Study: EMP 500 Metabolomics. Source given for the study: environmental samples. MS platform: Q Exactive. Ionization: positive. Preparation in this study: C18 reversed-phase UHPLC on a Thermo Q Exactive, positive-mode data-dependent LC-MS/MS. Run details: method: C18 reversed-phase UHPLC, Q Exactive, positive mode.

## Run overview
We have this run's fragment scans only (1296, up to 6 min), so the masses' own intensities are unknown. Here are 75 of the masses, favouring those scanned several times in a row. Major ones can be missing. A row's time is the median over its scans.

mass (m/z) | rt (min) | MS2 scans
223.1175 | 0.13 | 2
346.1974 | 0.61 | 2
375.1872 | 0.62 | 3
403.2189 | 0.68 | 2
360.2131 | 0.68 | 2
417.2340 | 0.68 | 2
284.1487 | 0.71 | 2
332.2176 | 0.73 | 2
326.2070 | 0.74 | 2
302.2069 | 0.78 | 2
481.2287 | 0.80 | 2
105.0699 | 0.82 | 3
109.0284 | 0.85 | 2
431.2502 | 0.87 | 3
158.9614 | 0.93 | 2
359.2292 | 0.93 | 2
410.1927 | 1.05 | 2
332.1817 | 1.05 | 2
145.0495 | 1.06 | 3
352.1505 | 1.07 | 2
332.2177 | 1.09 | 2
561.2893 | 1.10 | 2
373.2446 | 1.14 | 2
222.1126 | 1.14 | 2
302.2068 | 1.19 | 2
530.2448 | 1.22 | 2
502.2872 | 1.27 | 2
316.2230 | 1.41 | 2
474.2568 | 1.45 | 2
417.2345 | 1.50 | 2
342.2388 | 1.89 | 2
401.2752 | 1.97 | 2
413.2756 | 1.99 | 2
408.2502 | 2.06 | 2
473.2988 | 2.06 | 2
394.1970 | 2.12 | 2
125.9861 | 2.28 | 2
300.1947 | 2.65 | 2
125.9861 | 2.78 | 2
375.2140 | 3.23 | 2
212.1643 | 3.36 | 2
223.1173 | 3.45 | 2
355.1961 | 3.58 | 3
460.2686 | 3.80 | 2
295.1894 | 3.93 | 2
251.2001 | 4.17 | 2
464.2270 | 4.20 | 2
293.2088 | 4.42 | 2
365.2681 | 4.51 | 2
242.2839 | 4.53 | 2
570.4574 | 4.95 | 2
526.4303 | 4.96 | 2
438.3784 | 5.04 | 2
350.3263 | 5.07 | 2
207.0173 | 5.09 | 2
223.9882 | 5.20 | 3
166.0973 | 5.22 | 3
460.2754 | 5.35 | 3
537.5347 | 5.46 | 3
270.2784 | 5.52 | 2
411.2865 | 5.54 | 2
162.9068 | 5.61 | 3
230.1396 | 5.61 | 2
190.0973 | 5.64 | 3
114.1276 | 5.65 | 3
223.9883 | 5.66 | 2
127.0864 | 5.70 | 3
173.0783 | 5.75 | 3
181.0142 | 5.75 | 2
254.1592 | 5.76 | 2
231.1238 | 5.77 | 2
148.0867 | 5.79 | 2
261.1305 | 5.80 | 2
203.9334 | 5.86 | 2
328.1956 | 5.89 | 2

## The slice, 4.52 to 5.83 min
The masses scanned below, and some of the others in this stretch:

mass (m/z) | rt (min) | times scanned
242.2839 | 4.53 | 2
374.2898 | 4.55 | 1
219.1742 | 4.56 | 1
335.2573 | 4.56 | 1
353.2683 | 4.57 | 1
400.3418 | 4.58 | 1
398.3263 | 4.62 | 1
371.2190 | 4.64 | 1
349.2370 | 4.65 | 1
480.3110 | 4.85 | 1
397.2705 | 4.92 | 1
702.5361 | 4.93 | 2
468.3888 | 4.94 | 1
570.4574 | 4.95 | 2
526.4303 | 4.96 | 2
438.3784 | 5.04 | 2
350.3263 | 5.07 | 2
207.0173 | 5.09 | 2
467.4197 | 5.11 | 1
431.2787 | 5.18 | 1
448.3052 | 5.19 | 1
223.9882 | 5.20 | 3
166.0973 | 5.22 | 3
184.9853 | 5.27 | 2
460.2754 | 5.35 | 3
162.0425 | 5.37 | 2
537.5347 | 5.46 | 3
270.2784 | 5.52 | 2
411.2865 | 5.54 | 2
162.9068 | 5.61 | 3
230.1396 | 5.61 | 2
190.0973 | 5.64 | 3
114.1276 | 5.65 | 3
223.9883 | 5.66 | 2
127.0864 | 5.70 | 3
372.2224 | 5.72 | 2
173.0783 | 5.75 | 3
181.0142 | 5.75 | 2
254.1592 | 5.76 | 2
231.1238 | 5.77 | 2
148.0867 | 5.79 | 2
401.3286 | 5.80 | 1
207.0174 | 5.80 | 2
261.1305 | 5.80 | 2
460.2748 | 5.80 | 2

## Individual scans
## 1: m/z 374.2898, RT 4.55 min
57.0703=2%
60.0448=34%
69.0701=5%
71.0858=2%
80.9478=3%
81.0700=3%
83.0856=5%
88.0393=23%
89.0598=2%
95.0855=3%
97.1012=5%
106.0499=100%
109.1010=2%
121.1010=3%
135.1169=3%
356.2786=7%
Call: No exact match. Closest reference: 3-hydroxyhexadecanoyl serine, CCCCCCCCCCCCCC(O)CC(=O)NC(CO)C(=O)O ([M+H]+ 360.2744), shifted by +14.0157 (+CH2). Ion C20H40NO5+, neutral C20H39NO5. Probably one more CH2 (methylated form or homolog); the site is not known.
Annotated peaks: m/z 356.2786 C20H38NO4+ (loss of H2O); m/z 135.1169 C10H15+; m/z 121.1010 C9H13+; m/z 109.1010 C8H13+; m/z 106.0499 C3H8NO3+; m/z 97.1012 C7H13+; m/z 95.0855 C7H11+; m/z 88.0393 C3H6NO2+; m/z 83.0856 C6H11+; m/z 81.0700 C6H9+; m/z 71.0858 C5H11+; m/z 69.0701 C5H9+; m/z 60.0448 C2H6NO+; m/z 57.0703 C4H9+

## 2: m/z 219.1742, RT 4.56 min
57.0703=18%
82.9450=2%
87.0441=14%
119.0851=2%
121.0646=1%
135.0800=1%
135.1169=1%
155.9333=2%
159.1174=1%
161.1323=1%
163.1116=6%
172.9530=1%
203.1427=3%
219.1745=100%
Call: Likely formula C15H22O ([M+H]+, ion C15H23O+). Estimated probability 0.91.
Ranked candidates: 3,5-Di-tert-butylbenzaldehyde, CC(C)(C)c1cc(C=O)cc(C(C)(C)C)c1 as [M+H]+, p=35%; 3,5-Di-tert-butyl-4-hydroxybenzyl alcohol, CC(C)(C)c1cc(CO)cc(C(C)(C)C)c1O as [M+H-H2O]+, p=8%; none of these, p=57%
Annotated peaks: m/z 219.1745 precursor; m/z 203.1427 C14H19O+ (loss of CH4); m/z 163.1116 C11H15O+ (loss of C4H8); m/z 135.1169 C10H15+ (loss of C5H8O); m/z 135.0800 C9H11O+ (loss of C6H12); m/z 119.0851 C9H11+ (loss of C6H12O); m/z 57.0703 C4H9+ (loss of C11H14O)

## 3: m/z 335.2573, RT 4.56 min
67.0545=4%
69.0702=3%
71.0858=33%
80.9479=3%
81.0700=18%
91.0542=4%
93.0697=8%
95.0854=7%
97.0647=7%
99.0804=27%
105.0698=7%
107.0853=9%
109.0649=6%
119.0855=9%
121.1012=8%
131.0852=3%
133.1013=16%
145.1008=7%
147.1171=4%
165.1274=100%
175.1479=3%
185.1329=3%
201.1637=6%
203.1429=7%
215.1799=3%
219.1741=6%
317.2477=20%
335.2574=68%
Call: The ion is C21H35O3+. Estimated probability 0.99.
Annotated peaks: m/z 335.2574 precursor; m/z 317.2477 C21H33O2+ (loss of H2O); m/z 219.1741 C15H23O+ (loss of C6H12O2); m/z 203.1429 C14H19O+ (loss of C7H16O2); m/z 201.1637 C15H21+ (loss of C6H14O3); m/z 165.1274 C11H17O+ (loss of C10H18O2); m/z 145.1008 C11H13+ (loss of C10H22O3); m/z 133.1013 C10H13+; m/z 121.1012 C9H13+; m/z 119.0855 C9H11+; m/z 109.0649 C7H9O+; m/z 107.0853 C8H11+; m/z 105.0698 C8H9+; m/z 99.0804 C6H11O+; m/z 97.0647 C6H9O+; m/z 95.0854 C7H11+; m/z 93.0697 C7H9+; m/z 81.0700 C6H9+; m/z 71.0858 C5H11+

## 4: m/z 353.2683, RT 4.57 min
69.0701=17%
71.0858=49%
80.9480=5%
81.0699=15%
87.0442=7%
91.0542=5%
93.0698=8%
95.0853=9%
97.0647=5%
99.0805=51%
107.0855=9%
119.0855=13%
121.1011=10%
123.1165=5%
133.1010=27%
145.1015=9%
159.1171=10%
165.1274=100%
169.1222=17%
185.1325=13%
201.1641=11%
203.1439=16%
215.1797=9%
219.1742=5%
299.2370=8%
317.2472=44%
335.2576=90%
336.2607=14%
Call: Likely formula C21H36O4 ([M+H]+, ion C21H37O4+). Estimated probability 0.87.
Annotated peaks: m/z 335.2576 C21H35O3+ (loss of H2O); m/z 317.2472 C21H33O2+ (loss of 2 H2O); m/z 299.2370 C21H31O+ (loss of 3 H2O); m/z 219.1742 C15H23O+ (loss of C6H14O3); m/z 185.1325 C14H17+; m/z 169.1222 C10H17O2+ (loss of C11H20O2); m/z 165.1274 C11H17O+ (loss of C10H20O3); m/z 159.1171 C12H15+; m/z 145.1015 C11H13+; m/z 133.1010 C10H13+; m/z 123.1165 C9H15+; m/z 121.1011 C9H13+; m/z 119.0855 C9H11+; m/z 107.0855 C8H11+; m/z 99.0805 C6H11O+; m/z 97.0647 C6H9O+; m/z 95.0853 C7H11+; m/z 93.0698 C7H9+; m/z 91.0542 C7H7+; m/z 87.0442 C4H7O2+; m/z 81.0699 C6H9+; m/z 71.0858 C5H11+; m/z 69.0701 C5H9+

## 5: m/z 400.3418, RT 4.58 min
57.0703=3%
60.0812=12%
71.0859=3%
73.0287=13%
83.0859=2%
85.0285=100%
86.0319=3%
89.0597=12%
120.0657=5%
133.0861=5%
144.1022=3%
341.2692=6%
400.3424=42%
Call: Fragments are those of a acylcarnitine. Mass fits CAR 16:0, C23H45NO4, as [M+H]+.
Annotated peaks: m/z 400.3424 precursor; m/z 341.2692 C20H37O4+ (loss of C3H9N); m/z 120.0657 C4H10NO3+; m/z 85.0285 C4H5O2+; m/z 73.0287 C3H5O2+; m/z 60.0812 C3H10N+

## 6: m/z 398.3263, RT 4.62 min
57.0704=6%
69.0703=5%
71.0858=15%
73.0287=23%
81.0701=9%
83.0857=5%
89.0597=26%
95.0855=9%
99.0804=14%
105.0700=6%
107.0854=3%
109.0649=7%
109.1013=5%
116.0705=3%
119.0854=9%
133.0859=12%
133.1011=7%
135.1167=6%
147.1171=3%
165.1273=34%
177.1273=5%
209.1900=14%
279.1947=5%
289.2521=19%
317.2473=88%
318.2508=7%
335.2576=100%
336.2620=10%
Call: Likely formula C23H40O4 ([M+NH4]+, ion C23H44NO4+). Estimated probability 0.96.
Annotated peaks: m/z 335.2576 C21H35O3+; m/z 317.2473 C21H33O2+; m/z 289.2521 C20H33O+; m/z 209.1900 C14H25O+ (loss of C9H19NO3); m/z 177.1273 C12H17O+; m/z 165.1273 C11H17O+; m/z 135.1167 C10H15+; m/z 133.1011 C10H13+; m/z 119.0854 C9H11+; m/z 109.1013 C8H13+; m/z 109.0649 C7H9O+; m/z 105.0700 C8H9+; m/z 99.0804 C6H11O+; m/z 95.0855 C7H11+; m/z 83.0857 C6H11+; m/z 81.0701 C6H9+; m/z 73.0287 C3H5O2+; m/z 71.0858 C5H11+; m/z 69.0703 C5H9+; m/z 57.0704 C4H9+

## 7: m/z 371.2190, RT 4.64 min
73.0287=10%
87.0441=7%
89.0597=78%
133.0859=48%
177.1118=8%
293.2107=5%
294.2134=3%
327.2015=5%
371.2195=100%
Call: The ion is C21H32NaO4+. Another ion of the same compound would help confirm this. Estimated probability 0.98.
Annotated peaks: m/z 371.2195 precursor; m/z 293.2107 C18H29O3+ (loss of C3H3NaO); m/z 87.0441 C4H7O2+; m/z 73.0287 C3H5O2+

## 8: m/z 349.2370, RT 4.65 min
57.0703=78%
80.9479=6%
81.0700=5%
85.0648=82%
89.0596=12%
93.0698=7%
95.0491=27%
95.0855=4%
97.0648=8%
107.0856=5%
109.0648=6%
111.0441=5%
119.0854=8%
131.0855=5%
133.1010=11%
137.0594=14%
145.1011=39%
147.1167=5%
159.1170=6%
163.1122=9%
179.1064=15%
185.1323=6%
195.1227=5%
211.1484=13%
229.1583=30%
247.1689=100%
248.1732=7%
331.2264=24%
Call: The ion is C21H33O4+. Estimated probability 1.00.
Annotated peaks: m/z 331.2264 C21H31O3+ (loss of H2O); m/z 247.1689 C16H23O2+ (loss of C5H10O2); m/z 229.1583 C16H21O+ (loss of C5H12O3); m/z 185.1323 C14H17+ (loss of C7H16O4); m/z 179.1064 C11H15O2+ (loss of C10H18O2); m/z 163.1122 C11H15O+ (loss of C10H18O3); m/z 159.1170 C12H15+ (loss of C9H18O4); m/z 147.1167 C11H15+; m/z 145.1011 C11H13+; m/z 137.0594 C8H9O2+; m/z 133.1010 C10H13+; m/z 131.0855 C10H11+; m/z 119.0854 C9H11+; m/z 111.0441 C6H7O2+; m/z 109.0648 C7H9O+; m/z 107.0856 C8H11+; m/z 97.0648 C6H9O+; m/z 95.0855 C7H11+; m/z 95.0491 C6H7O+; m/z 93.0698 C7H9+; m/z 85.0648 C5H9O+; m/z 81.0700 C6H9+; m/z 57.0703 C4H9+

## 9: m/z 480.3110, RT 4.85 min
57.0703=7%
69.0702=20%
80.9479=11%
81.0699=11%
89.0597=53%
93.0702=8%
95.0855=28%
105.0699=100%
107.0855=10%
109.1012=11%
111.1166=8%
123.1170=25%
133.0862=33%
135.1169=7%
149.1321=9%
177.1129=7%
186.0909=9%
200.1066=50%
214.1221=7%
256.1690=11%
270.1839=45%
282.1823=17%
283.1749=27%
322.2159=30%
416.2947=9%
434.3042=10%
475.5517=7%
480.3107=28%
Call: Tentative composition C30H42NO4+. Estimated probability 0.59.
Annotated peaks: m/z 480.3107 precursor; m/z 434.3042 C29H40NO2+ (loss of CH2O2); m/z 416.2947 C29H38NO+ (loss of CH2O2 + H2O); m/z 322.2159 C22H28NO+ (loss of C8H14O3); m/z 282.1823 C16H26O4+•; m/z 256.1690 C17H22NO+; m/z 214.1221 C14H16NO+; m/z 200.1066 C13H14NO+; m/z 186.0909 C12H12NO+; m/z 149.1321 C11H17+; m/z 135.1169 C10H15+; m/z 123.1170 C9H15+; m/z 111.1166 C8H15+; m/z 109.1012 C8H13+; m/z 107.0855 C8H11+; m/z 105.0699 C8H9+; m/z 95.0855 C7H11+; m/z 93.0702 C7H9+; m/z 81.0699 C6H9+; m/z 69.0702 C5H9+; m/z 57.0703 C4H9+

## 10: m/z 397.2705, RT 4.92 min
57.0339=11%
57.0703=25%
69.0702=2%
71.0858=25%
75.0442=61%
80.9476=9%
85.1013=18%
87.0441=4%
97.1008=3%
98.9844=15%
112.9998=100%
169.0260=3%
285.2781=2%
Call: Likely formula C19H41O6P ([M+H]+, ion C19H42O6P+). Estimated probability 0.93.
Ranked candidates for C19H41O6P [M+H]+: CCCCCCCCCCCCCCCOCC(O)COP(=O)(O)OC (in silico), p=13%; none of these, p=87%
Annotated peaks: m/z 112.9998 CH6O4P+; m/z 98.9844 H4O4P+; m/z 87.0441 C4H7O2+; m/z 85.1013 C6H13+; m/z 75.0442 C3H7O2+; m/z 71.0858 C5H11+; m/z 57.0703 C4H9+; m/z 57.0339 C3H5O+

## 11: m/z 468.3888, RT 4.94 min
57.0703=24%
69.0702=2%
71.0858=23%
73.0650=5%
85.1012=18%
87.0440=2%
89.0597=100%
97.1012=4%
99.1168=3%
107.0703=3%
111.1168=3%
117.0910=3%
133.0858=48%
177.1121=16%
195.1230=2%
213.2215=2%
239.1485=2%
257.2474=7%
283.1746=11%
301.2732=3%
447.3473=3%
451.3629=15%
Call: Likely formula C24H50O7 ([M+NH4]+, ion C24H54NO7+). Estimated probability 0.99. Class: Organooxygen compounds.
Ranked candidates for C24H50O7 [M+NH4]+: Hexaethylene glycol monododecyl ether, CCCCCCCCCCCCOCCOCCOCCOCCOCCOCCO, p=56%; none of these, p=44%
Annotated peaks: m/z 451.3629 C24H51O7+ (loss of NH3); m/z 283.1746 C12H27O7+ (loss of C12H27N); m/z 257.2474 C16H33O2+; m/z 85.1012 C6H13+; m/z 73.0650 C4H9O+; m/z 71.0858 C5H11+; m/z 57.0703 C4H9+

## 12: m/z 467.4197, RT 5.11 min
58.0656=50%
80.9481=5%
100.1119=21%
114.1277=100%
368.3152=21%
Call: Best formula C28H54N2O3 as [M+H]+; not identified further.
Annotated peaks: m/z 368.3152 C22H42NO3+ (loss of C6H13N); m/z 114.1277 C7H16N+; m/z 100.1119 C6H14N+; m/z 58.0656 C3H8N+

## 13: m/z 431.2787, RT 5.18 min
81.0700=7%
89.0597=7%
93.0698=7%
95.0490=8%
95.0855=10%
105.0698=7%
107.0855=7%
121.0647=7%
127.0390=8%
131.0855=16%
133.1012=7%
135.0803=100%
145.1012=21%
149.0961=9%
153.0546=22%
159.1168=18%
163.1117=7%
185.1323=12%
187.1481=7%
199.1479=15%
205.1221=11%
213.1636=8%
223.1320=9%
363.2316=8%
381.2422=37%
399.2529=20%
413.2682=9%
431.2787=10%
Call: The ion is C26H39O5+. Estimated probability 1.00.
Annotated peaks: m/z 431.2787 precursor; m/z 413.2682 C26H37O4+ (loss of H2O); m/z 399.2529 C25H35O4+ (loss of CH4O); m/z 381.2422 C25H33O3+; m/z 363.2316 C25H31O2+; m/z 223.1320 C13H19O3+; m/z 213.1636 C16H21+; m/z 205.1221 C13H17O2+; m/z 199.1479 C15H19+; m/z 187.1481 C14H19+; m/z 185.1323 C14H17+; m/z 163.1117 C11H15O+; m/z 159.1168 C12H15+; m/z 153.0546 C8H9O3+; m/z 149.0961 C10H13O+; m/z 145.1012 C11H13+; m/z 135.0803 C9H11O+; m/z 133.1012 C10H13+; m/z 131.0855 C10H11+; m/z 127.0390 C6H7O3+; m/z 121.0647 C8H9O+; m/z 107.0855 C8H11+; m/z 105.0698 C8H9+; m/z 95.0855 C7H11+; m/z 95.0490 C6H7O+; m/z 93.0698 C7H9+; m/z 81.0700 C6H9+

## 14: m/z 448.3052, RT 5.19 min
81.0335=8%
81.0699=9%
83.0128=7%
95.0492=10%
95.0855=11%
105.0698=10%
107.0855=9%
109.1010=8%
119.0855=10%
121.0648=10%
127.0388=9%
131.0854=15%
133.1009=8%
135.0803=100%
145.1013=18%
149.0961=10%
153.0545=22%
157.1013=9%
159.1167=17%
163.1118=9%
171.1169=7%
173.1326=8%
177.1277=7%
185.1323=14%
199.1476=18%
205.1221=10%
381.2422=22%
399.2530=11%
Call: The ion is C26H42NO5+. Estimated probability 1.00.
Annotated peaks: m/z 399.2530 C25H35O4+; m/z 381.2422 C25H33O3+; m/z 205.1221 C13H17O2+; m/z 199.1476 C15H19+; m/z 185.1323 C14H17+; m/z 177.1277 C12H17O+; m/z 173.1326 C13H17+; m/z 171.1169 C13H15+; m/z 163.1118 C11H15O+; m/z 159.1167 C12H15+; m/z 157.1013 C12H13+; m/z 153.0545 C8H9O3+; m/z 149.0961 C10H13O+; m/z 145.1013 C11H13+; m/z 135.0803 C9H11O+; m/z 133.1009 C10H13+; m/z 131.0854 C10H11+; m/z 127.0388 C6H7O3+; m/z 121.0648 C8H9O+; m/z 119.0855 C9H11+; m/z 109.1010 C8H13+; m/z 107.0855 C8H11+; m/z 105.0698 C8H9+; m/z 95.0855 C7H11+; m/z 95.0492 C6H7O+; m/z 83.0128 C4H3O2+; m/z 81.0699 C6H9+; m/z 81.0335 C5H5O+

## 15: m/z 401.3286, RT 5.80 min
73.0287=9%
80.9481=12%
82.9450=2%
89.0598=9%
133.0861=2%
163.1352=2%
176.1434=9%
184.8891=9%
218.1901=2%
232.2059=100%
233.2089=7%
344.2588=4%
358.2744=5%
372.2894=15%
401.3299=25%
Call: Fragments with one fitting formula: 89.0598 C4H9O2+, 73.0287 C3H5O2+. No confident formula. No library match.

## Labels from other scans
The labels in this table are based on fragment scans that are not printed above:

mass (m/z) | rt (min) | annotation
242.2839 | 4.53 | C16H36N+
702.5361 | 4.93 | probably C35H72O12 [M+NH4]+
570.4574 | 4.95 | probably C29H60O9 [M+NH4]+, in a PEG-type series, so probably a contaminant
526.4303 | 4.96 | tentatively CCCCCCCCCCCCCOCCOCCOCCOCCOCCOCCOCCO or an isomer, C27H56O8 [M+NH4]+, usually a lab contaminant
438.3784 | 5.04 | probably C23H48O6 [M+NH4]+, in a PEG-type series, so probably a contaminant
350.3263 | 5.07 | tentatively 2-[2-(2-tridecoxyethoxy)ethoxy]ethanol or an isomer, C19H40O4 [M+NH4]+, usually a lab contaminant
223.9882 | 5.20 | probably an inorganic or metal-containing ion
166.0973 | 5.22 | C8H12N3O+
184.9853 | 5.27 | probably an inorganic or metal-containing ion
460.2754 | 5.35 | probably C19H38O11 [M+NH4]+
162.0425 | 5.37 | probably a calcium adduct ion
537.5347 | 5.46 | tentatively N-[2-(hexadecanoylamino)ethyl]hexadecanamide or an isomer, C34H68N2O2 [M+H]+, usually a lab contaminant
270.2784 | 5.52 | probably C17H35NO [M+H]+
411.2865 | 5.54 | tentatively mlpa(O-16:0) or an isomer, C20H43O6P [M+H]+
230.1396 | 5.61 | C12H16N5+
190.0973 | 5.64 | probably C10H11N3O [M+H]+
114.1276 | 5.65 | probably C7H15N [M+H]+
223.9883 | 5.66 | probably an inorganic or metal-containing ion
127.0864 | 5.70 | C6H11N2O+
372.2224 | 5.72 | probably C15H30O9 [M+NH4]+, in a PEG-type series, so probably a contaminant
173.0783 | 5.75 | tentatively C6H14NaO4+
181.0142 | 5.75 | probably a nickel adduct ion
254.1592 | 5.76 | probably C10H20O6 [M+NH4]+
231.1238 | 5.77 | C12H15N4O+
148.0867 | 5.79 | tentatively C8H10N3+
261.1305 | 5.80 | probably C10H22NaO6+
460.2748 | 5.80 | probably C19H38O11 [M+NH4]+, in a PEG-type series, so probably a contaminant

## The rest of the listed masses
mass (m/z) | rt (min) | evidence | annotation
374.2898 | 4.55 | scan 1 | probably C20H39NO5 [M+H]+
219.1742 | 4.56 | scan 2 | probably C15H22O [M+H]+
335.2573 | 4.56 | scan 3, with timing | probably [M+H-H2O]+ of the molecule that gives 353.2683 (C21H36O4)
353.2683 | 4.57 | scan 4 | probably C21H36O4 [M+H]+
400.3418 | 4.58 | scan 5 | CAR 16:0, C23H45NO4 [M+H]+
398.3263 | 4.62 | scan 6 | probably C23H40O4 [M+NH4]+
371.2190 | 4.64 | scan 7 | probably C21H32NaO4+
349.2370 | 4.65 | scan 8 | C21H33O4+
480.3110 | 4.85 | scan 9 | tentatively C30H42NO4+
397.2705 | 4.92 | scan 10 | probably C19H41O6P [M+H]+
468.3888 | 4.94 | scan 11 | probably C24H50O7 [M+NH4]+, in a PEG-type series, so probably a contaminant
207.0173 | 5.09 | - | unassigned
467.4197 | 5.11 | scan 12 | probably C28H54N2O3 [M+H]+
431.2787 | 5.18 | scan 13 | C26H39O5+
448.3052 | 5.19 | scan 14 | C26H42NO5+
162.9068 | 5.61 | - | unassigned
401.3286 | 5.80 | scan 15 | unassigned
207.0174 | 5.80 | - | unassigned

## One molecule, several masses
- At 4.57 min, 2 masses probably come from one molecule, C21H36O4: 353.2683 [M+H]+ and 335.2573 [M+H-H2O]+.